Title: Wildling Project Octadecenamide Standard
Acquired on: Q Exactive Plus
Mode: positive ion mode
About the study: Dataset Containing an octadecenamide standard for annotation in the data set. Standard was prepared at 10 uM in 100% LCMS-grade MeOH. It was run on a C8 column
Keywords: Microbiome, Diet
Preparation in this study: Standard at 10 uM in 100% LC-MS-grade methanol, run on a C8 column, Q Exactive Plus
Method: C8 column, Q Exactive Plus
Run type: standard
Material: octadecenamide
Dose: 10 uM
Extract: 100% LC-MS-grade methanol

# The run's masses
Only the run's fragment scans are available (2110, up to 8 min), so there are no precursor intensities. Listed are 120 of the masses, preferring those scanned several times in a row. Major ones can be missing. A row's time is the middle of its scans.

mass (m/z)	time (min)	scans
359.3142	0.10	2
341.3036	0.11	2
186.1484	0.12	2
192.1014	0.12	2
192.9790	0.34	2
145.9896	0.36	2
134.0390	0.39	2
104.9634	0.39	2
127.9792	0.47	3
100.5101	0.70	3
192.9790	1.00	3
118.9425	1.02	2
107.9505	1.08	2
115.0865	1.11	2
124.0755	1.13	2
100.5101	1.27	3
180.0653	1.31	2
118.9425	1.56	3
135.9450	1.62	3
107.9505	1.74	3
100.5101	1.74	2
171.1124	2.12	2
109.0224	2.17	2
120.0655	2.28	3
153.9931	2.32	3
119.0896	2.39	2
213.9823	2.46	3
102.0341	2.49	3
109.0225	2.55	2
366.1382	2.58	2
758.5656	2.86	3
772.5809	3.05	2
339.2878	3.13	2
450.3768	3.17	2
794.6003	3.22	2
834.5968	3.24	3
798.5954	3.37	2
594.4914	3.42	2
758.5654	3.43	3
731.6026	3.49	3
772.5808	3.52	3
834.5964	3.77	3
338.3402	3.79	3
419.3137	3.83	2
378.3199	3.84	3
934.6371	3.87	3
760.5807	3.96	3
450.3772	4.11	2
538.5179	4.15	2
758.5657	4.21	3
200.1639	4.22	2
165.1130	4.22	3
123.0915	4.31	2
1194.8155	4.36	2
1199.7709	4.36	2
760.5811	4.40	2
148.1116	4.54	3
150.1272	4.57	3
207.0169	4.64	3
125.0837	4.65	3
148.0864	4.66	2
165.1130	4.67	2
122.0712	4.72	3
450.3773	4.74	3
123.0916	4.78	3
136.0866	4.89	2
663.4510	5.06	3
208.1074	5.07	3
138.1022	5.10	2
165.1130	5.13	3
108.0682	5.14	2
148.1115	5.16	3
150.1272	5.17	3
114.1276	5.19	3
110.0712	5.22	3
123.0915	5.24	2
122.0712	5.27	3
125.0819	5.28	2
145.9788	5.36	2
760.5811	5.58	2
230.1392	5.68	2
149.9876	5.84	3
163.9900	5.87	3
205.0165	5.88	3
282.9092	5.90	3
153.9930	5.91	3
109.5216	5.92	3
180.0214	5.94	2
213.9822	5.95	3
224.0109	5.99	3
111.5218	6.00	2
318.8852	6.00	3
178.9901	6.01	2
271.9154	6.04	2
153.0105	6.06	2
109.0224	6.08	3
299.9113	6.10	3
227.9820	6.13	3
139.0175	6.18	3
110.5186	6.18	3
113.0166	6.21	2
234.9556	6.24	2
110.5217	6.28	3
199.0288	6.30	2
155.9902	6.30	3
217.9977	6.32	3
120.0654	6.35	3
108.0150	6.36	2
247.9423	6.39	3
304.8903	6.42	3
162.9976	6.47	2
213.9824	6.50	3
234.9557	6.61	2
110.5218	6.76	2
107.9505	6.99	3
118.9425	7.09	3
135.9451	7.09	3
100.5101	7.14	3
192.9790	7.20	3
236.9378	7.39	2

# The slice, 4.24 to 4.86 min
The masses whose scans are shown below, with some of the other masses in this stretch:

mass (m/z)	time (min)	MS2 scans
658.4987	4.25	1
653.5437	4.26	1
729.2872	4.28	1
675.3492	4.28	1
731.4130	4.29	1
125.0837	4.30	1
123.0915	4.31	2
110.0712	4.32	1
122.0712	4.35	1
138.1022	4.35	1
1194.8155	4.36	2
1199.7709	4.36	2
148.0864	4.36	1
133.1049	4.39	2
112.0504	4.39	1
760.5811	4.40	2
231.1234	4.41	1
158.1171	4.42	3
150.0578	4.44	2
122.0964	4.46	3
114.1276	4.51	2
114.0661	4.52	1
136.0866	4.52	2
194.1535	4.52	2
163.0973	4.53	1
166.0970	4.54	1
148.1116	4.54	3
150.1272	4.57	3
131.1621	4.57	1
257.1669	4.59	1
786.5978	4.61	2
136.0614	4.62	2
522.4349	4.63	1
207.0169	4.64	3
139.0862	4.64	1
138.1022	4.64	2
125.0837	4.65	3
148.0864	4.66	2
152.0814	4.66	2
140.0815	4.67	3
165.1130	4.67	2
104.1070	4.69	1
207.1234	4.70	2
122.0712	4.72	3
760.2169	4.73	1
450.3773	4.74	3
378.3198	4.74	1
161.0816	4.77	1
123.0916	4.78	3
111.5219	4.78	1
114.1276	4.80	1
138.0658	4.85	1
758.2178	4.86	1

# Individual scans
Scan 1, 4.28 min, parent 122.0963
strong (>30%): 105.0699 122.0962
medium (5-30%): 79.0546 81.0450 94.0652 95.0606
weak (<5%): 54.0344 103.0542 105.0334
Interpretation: Tentatively Phenethylamine, NCCc1ccccc1 or a related isomer (C8H11N, [M+H]+). Estimated probability 0.62. Class: Benzene and substituted derivatives.
Possible structures for C8H11N [M+H]+ (probability): Phenethylamine, NCCc1ccccc1 (44%) | not listed (56%)
Peak formulas, by exact mass: 79.0546 C6H7+ loss of C2H5N | 94.0652 C6H8N+ loss of C2H4 | 105.0699 C8H9+ loss of NH3 | 122.0962 C8H12N+ precursor

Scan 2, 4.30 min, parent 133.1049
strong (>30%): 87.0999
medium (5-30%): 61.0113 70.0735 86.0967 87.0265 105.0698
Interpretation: Mass differences fit CH2O2 to 87.0999.

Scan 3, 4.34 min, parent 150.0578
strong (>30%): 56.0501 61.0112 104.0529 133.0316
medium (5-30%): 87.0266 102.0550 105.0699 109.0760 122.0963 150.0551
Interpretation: Level 3: C5H11NO2S | [M+H]+ | Methionine or isomer | CSCCC(N)C(=O)O.
Peak formulas, by exact mass: 56.0501 C3H6N+ loss of C2H6O2S | 61.0112 C2H5S+ loss of C3H7NO2 | 87.0266 C4H7S+ loss of CH5NO2 | 102.0550 C4H8NO2+ loss of CH4S | 104.0529 C4H10NS+ loss of CH2O2 | 133.0316 C5H9O2S+ loss of NH3

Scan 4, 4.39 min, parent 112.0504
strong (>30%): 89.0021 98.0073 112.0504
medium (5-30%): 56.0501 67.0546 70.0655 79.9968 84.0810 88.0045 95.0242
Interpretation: Best ion formula, uncertain: C4H6N3O+.

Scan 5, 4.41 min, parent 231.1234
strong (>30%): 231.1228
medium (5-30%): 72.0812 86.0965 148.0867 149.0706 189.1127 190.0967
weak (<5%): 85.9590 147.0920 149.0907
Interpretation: Best ion formula, uncertain: C12H15N4O+. This spectrum alone may not be enough to confirm it. Estimated probability 0.84.
Peak formulas, by exact mass: 72.0812 C4H10N+ | 147.0920 C9H11N2+ loss of C3H4N2O | 148.0867 C8H10N3+ loss of C4H5NO | 149.0706 C8H9N2O+ loss of C4H6N2 | 189.1127 C10H13N4+ loss of C2H2O | 190.0967 C10H12N3O+ loss of C2H3N | 231.1228 C12H15N4O+ precursor

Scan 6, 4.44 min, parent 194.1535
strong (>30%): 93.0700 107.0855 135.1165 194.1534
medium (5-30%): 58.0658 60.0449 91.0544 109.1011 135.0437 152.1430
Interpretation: Ion formula C12H20NO+; adduct and structure open. Estimated probability 0.99.
Peak formulas, by exact mass: 58.0658 C3H8N+ | 60.0449 C2H6NO+ | 91.0544 C7H7+ | 93.0700 C7H9+ | 107.0855 C8H11+ loss of C4H9NO | 109.1011 C8H13+ loss of C4H7NO | 135.1165 C10H15+ loss of C2H5NO | 152.1430 C10H18N+ loss of C2H2O | 194.1534 C12H20NO+ precursor

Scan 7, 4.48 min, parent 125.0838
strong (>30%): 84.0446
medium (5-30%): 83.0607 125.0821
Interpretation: Low-mass fragments fit 84.0446 C4H6NO+, 83.0607 C4H7N2+. Commonly read as 84.0446 (glutamate or glutamine fragment), though other structures fit.

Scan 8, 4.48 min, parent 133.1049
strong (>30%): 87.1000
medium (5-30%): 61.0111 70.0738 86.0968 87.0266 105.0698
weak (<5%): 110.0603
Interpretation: Mass differences fit CH2O2 to 87.1000.

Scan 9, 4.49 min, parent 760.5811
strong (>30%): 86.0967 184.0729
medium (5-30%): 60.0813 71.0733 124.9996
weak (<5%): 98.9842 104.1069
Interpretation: PC 34:1, C42H82NO8P, [M+H]+; phosphatidylcholine by its class-specific fragments.
Peak formulas, by exact mass: 60.0813 C3H10N+ | 86.0967 C5H12N+ | 124.9996 C2H6O4P+ | 184.0729 C5H15NO4P+

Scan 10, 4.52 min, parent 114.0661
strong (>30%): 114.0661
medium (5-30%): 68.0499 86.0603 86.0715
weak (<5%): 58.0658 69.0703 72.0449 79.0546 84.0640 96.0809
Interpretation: Ion formula C4H8N3O+; adduct and structure open. This scan alone may not settle the call.

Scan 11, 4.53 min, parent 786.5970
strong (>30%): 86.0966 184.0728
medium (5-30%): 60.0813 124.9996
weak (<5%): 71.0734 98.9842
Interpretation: phosphatidylcholine; PC 36:2; C44H84NO8P; [M+H]+. Only the total of carbons and double bonds is known.
Peak formulas, by exact mass: 60.0813 C3H10N+ | 86.0966 C5H12N+ | 124.9996 C2H6O4P+ | 184.0728 C5H15NO4P+

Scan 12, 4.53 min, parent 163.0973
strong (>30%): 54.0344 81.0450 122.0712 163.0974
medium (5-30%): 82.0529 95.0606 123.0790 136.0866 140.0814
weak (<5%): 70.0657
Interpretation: Ion formula C8H11N4+; adduct and structure open. Estimated probability 1.00.
Peak formulas, by exact mass: 54.0344 C3H4N+ | 70.0657 C4H8N+ loss of C4H3N3 | 81.0450 C4H5N2+ loss of C4H6N2 | 95.0606 C5H7N2+ loss of C3H4N2 | 122.0712 C6H8N3+ loss of C2H3N | 123.0790 C6H9N3+• | 136.0866 C7H10N3+ loss of HCN | 163.0974 C8H11N4+ precursor

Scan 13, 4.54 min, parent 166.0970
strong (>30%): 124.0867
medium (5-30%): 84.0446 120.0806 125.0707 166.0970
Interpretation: Ion formula C8H12N3O+; adduct and structure open. Estimated probability 0.99.
Peak formulas, by exact mass: 84.0446 C4H6NO+ loss of C4H6N2 | 124.0867 C6H10N3+ loss of C2H2O | 125.0707 C6H9N2O+ loss of C2H3N | 166.0970 C8H12N3O+ precursor

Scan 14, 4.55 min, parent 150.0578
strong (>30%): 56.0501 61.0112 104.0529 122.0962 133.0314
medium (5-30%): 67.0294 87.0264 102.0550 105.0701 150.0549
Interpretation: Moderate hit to Methionine, CSCCC(N)C(=O)O; C5H11NO2S as [M+H]+. The formula is firmer than the structure.
Peak formulas, by exact mass: 56.0501 C3H6N+ loss of C2H6O2S | 61.0112 C2H5S+ loss of C3H7NO2 | 87.0264 C4H7S+ loss of CH5NO2 | 102.0550 C4H8NO2+ loss of CH4S | 104.0529 C4H10NS+ loss of CH2O2 | 133.0314 C5H9O2S+ loss of NH3

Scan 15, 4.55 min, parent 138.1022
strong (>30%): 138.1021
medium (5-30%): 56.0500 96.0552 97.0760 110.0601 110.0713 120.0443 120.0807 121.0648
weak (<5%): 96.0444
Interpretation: Ion formula C7H12N3+; adduct and structure open. Estimated probability 0.99.
Peak formulas, by exact mass: 56.0500 C3H6N+ loss of C4H6N2 | 96.0552 C4H6N3+ loss of C3H6 | 97.0760 C5H9N2+ loss of C2H3N | 110.0713 C5H8N3+ loss of C2H4 | 138.1021 C7H12N3+ precursor

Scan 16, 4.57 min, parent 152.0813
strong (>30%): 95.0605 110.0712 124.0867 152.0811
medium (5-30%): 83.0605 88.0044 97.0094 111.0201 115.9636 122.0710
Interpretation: Ion formula C7H10N3O+; adduct and structure open. Estimated probability 0.99.
Peak formulas, by exact mass: 83.0605 C4H7N2+ loss of C3H3NO | 95.0605 C5H7N2+ loss of C2H3NO | 110.0712 C5H8N3+ loss of C2H2O | 122.0710 C6H8N3+ loss of CH2O | 124.0867 C6H10N3+ loss of CO | 152.0811 C7H10N3O+ precursor

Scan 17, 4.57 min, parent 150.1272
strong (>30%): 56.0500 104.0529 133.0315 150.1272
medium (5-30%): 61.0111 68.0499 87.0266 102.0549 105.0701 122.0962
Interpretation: Best ion formula, uncertain: C10H16N+.

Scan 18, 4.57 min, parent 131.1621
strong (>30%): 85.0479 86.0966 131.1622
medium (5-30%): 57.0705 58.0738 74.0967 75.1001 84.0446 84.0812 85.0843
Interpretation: Mass differences fit C4H8 to 75.1001.

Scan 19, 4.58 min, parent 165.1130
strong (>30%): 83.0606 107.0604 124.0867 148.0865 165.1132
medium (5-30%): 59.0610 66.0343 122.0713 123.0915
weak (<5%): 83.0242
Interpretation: Ion formula C8H13N4+; adduct and structure open. Estimated probability 1.00.
Peak formulas, by exact mass: 59.0610 C2H7N2+ | 66.0343 C4H4N+ loss of C4H9N3 | 83.0606 C4H7N2+ loss of C4H6N2 | 107.0604 C6H7N2+ loss of C2H6N2 | 122.0713 C6H8N3+ loss of C2H5N | 123.0915 C7H11N2+ loss of CH2N2 | 124.0867 C6H10N3+ loss of C2H3N | 148.0865 C8H10N3+ loss of NH3 | 165.1132 C8H13N4+ precursor

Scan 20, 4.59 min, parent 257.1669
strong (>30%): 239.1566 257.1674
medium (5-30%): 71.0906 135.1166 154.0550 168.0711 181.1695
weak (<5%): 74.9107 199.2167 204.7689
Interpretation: Best ion formula, uncertain: C13H25N2OS+. Estimated probability 0.50.
Peak formulas, by exact mass: 135.1166 C10H15+ | 181.1695 C11H21N2+ loss of C2H4OS | 239.1566 C13H23N2S+ loss of H2O | 257.1674 C13H25N2OS+ precursor

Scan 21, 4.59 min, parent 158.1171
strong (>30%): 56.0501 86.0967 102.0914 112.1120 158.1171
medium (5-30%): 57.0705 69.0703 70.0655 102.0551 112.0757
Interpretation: Likely formula C8H15NO2 ([M+H]+, ion C8H16NO2+). Estimated probability 0.87.
Possible structures for C8H15NO2 [M+H]+ (probability): 2-(ethenylamino)-4-methylpentanoic acid, C=CNC(CC(C)C)C(=O)O (13%) | 2-methyl-4-(2-methylpropyl)-1,3-oxazolidin-5-one, CC(C)CC1NC(C)OC1=O (4%) | not listed (83%)
Peak formulas, by exact mass: 56.0501 C3H6N+ | 57.0705 C4H9+ | 69.0703 C5H9+ loss of C3H7NO2 | 70.0655 C4H8N+ loss of C4H8O2 | 86.0967 C5H12N+ loss of C3H4O2 | 102.0551 C4H8NO2+ loss of C4H8 | 102.0914 C5H12NO+ loss of C3H4O | 112.0757 C6H10NO+ loss of C2H6O | 112.1120 C7H14N+ loss of CH2O2 | 158.1171 C8H16NO2+ precursor

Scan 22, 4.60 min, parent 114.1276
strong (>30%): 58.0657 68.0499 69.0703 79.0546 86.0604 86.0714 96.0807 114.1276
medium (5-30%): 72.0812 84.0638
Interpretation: Likely formula C7H15N ([M+H]+, ion C7H16N+).

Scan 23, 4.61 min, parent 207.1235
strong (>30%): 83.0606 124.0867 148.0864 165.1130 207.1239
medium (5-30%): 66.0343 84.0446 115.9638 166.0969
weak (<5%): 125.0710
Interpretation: Ion formula C10H15N4O+; adduct and structure open. Estimated probability 0.95.
Peak formulas, by exact mass: 66.0343 C4H4N+ | 83.0606 C4H7N2+ | 84.0446 C4H6NO+ | 124.0867 C6H10N3+ loss of C4H5NO | 148.0864 C8H10N3+ loss of C2H5NO | 165.1130 C8H13N4+ loss of C2H2O | 166.0969 C8H12N3O+ loss of C2H3N | 207.1239 C10H15N4O+ precursor

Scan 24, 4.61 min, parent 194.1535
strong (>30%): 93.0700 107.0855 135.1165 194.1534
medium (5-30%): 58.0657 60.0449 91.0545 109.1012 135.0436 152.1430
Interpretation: Ion formula C12H20NO+; adduct and structure open. Estimated probability 0.99.
Peak formulas, by exact mass: 58.0657 C3H8N+ | 60.0449 C2H6NO+ | 91.0545 C7H7+ | 93.0700 C7H9+ | 107.0855 C8H11+ loss of C4H9NO | 109.1012 C8H13+ loss of C4H7NO | 135.1165 C10H15+ loss of C2H5NO | 152.1430 C10H18N+ loss of C2H2O | 194.1534 C12H20NO+ precursor

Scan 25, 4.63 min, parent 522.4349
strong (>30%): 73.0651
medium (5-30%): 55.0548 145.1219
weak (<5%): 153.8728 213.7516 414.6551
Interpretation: Candidate ion formulas, none certain: C28H60NO7+, score 0.76. If C28H60NO7+: fragments: 145.1219 C8H17O2+, 73.0651 C4H9O+, 55.0548 C4H7+.

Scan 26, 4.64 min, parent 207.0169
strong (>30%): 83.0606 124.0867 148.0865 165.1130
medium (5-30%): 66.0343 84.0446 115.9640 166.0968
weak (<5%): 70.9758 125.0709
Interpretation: Low-mass fragments fit 84.0446 C4H6NO+, 83.0606 C4H7N2+, 66.0343 C4H4N+.

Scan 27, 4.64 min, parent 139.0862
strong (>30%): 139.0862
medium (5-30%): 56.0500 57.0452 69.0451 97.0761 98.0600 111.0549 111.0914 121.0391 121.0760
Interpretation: Ion formula C7H11N2O+; adduct and structure open. Estimated probability 0.97.
Peak formulas, by exact mass: 56.0500 C3H6N+ loss of C4H5NO | 57.0452 C2H5N2+ loss of C5H6O | 69.0451 C3H5N2+ loss of C4H6O | 97.0761 C5H9N2+ loss of C2H2O | 98.0600 C5H8NO+ loss of C2H3N | 111.0549 C5H7N2O+ loss of C2H4 | 111.0914 C6H11N2+ loss of CO | 121.0760 C7H9N2+ loss of H2O | 139.0862 C7H11N2O+ precursor

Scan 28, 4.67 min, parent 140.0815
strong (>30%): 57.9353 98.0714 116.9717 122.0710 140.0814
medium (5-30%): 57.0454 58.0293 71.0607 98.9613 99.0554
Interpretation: Likely formula C6H9N3O ([M+H]+, ion C6H10N3O+). Estimated probability 0.85.
Peak formulas, by exact mass: 57.0454 C2H5N2+ loss of C4H5NO | 58.0293 C2H4NO+ loss of C4H6N2 | 71.0607 C3H7N2+ loss of C3H3NO | 98.0714 C4H8N3+ loss of C2H2O | 99.0554 C4H7N2O+ loss of C2H3N | 122.0710 C6H8N3+ loss of H2O | 140.0814 C6H10N3O+ precursor

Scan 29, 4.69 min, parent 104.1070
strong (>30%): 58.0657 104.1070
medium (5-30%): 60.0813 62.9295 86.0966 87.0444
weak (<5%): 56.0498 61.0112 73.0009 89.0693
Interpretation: [M]+ of C5H14NO, probably Choline, C[N+](C)(C)CCO. Estimated probability 0.83. Class: Organonitrogen compounds.
Possible structures for C5H14NO [M]+ (probability): Choline, C[N+](C)(C)CCO (83%) | not listed (17%)
Peak formulas, by exact mass: 56.0498 C3H6N+ | 58.0657 C3H8N+ dimethyliminium | 60.0813 C3H10N+ protonated trimethylamine | 86.0966 C5H12N+ loss of H2O | 104.1070 C5H14NO+ precursor

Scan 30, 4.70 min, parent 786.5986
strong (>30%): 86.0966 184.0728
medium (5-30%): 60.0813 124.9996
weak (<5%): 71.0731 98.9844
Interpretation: phosphatidylcholine; PC 36:2; C44H84NO8P; [M+H]+.
Peak formulas, by exact mass: 60.0813 C3H10N+ | 86.0966 C5H12N+ | 98.9844 H4O4P+ | 124.9996 C2H6O4P+ | 184.0728 C5H15NO4P+

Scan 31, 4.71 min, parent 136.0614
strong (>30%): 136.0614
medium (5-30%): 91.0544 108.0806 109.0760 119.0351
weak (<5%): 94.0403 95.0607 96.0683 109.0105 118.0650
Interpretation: Best ion formula, uncertain: C5H6N5+. This spectrum alone may not be enough to confirm it.

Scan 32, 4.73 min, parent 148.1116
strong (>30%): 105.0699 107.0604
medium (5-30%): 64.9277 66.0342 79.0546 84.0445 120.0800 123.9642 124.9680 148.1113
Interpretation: Ion formula C10H14N+; adduct and structure open.

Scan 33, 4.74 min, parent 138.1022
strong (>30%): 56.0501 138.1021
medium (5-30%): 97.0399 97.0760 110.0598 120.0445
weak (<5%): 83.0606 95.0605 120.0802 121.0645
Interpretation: Ion formula C7H12N3+; adduct and structure open. Estimated probability 0.99.
Peak formulas, by exact mass: 56.0501 C3H6N+ loss of C4H6N2 | 83.0606 C4H7N2+ loss of C3H5N | 95.0605 C5H7N2+ loss of C2H5N | 97.0760 C5H9N2+ loss of C2H3N | 138.1021 C7H12N3+ precursor

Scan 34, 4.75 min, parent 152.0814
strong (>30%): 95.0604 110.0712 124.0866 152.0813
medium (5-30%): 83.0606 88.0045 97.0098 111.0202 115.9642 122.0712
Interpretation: Ion formula C7H10N3O+; adduct and structure open. Estimated probability 0.99.
Peak formulas, by exact mass: 83.0606 C4H7N2+ loss of C3H3NO | 95.0604 C5H7N2+ loss of C2H3NO | 110.0712 C5H8N3+ loss of C2H2O | 122.0712 C6H8N3+ loss of CH2O | 124.0866 C6H10N3+ loss of CO | 152.0813 C7H10N3O+ precursor

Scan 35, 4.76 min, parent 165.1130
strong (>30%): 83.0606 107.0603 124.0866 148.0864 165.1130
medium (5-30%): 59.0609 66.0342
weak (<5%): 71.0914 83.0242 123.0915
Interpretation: Ion formula C8H13N4+; adduct and structure open. Estimated probability 1.00.
Peak formulas, by exact mass: 59.0609 C2H7N2+ | 66.0342 C4H4N+ loss of C4H9N3 | 83.0606 C4H7N2+ loss of C4H6N2 | 107.0603 C6H7N2+ loss of C2H6N2 | 123.0915 C7H11N2+ loss of CH2N2 | 124.0866 C6H10N3+ loss of C2H3N | 148.0864 C8H10N3+ loss of NH3 | 165.1130 C8H13N4+ precursor

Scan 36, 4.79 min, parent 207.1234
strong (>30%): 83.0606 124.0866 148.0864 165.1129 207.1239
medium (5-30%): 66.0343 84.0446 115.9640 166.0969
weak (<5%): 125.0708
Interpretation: Ion formula C10H15N4O+; adduct and structure open. Estimated probability 0.95.
Peak formulas, by exact mass: 66.0343 C4H4N+ | 83.0606 C4H7N2+ | 84.0446 C4H6NO+ | 124.0866 C6H10N3+ loss of C4H5NO | 125.0708 C6H9N2O+ loss of C4H6N2 | 148.0864 C8H10N3+ loss of C2H5NO | 165.1129 C8H13N4+ loss of C2H2O | 166.0969 C8H12N3O+ loss of C2H3N | 207.1239 C10H15N4O+ precursor

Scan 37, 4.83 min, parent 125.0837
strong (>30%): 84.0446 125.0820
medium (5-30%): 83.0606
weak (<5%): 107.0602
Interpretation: Low-mass fragments fit 84.0446 C4H6NO+, 83.0606 C4H7N2+. Commonly read as 84.0446 (glutamate or glutamine fragment), though other structures fit.

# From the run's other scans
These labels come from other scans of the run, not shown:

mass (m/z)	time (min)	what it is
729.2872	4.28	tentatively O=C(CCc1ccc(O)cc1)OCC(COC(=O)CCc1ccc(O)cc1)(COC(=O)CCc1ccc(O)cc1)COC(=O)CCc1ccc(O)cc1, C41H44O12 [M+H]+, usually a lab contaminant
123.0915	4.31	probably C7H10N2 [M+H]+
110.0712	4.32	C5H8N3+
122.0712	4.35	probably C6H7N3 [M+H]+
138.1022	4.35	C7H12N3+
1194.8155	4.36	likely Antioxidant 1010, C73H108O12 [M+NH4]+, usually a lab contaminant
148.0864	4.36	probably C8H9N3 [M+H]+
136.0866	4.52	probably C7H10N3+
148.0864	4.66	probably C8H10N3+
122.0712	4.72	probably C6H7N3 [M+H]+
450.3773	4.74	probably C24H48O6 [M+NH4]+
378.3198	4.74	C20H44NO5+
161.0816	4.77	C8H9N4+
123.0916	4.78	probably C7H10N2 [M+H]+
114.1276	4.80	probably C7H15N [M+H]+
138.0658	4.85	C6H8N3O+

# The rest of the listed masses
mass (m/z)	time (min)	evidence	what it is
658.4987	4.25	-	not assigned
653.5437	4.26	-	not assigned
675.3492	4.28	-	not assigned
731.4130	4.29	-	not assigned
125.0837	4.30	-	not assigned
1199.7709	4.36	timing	probably [M+Na]+ of the molecule that gives 1194.8155 (likely Antioxidant 1010), usually a lab contaminant
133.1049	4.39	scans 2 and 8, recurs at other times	not assigned (perhaps background, or a peak's tail)
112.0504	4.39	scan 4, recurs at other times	tentatively C4H6N3O+ (perhaps background, or a peak's tail)
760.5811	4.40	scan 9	PC 34:1, C42H82NO8P [M+H]+
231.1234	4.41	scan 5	tentatively C12H15N4O+
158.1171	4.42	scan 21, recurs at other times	probably C8H15NO2 [M+H]+ (perhaps background, or a peak's tail)
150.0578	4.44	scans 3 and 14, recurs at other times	tentatively Methionine or an isomer, C5H11NO2S [M+H]+ (perhaps background, or a peak's tail)
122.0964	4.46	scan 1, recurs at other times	tentatively Phenethylamine or an isomer, C8H11N [M+H]+ (perhaps background, or a peak's tail)
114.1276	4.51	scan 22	probably C7H15N [M+H]+
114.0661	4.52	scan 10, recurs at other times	probably C4H8N3O+ (perhaps background, or a peak's tail)
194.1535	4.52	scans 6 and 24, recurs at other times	C12H20NO+ (perhaps background, or a peak's tail)
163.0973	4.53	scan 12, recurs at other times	C8H11N4+ (perhaps background, or a peak's tail)
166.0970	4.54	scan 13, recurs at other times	C8H12N3O+ (perhaps background, or a peak's tail)
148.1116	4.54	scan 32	probably C10H14N+
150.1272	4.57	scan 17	tentatively C10H16N+
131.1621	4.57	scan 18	not assigned
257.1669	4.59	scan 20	tentatively C13H25N2OS+
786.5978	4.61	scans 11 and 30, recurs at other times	PC 36:2, C44H84NO8P [M+H]+ (perhaps background, or a peak's tail)
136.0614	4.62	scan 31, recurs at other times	tentatively C5H6N5+ (perhaps background, or a peak's tail)
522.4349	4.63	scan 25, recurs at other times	not assigned (perhaps background, or a peak's tail)
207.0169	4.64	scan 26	not assigned
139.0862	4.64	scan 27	C7H11N2O+
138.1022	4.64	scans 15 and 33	C7H12N3+
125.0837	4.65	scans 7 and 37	not assigned
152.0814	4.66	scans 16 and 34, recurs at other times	C7H10N3O+ (perhaps background, or a peak's tail)
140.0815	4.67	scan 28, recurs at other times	probably C6H9N3O [M+H]+ (perhaps background, or a peak's tail)
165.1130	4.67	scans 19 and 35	C8H13N4+
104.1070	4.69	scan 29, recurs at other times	likely Choline, C5H14NO [M]+ (perhaps background, or a peak's tail)
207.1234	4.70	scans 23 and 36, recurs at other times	C10H15N4O+ (perhaps background, or a peak's tail)
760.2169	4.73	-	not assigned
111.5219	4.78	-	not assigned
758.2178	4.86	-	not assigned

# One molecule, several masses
- At 4.36 min, 2 masses probably come from one molecule, likely Antioxidant 1010 (C73H108O12), usually a lab contaminant: 1194.8155 [M+NH4]+ and 1199.7709 [M+Na]+.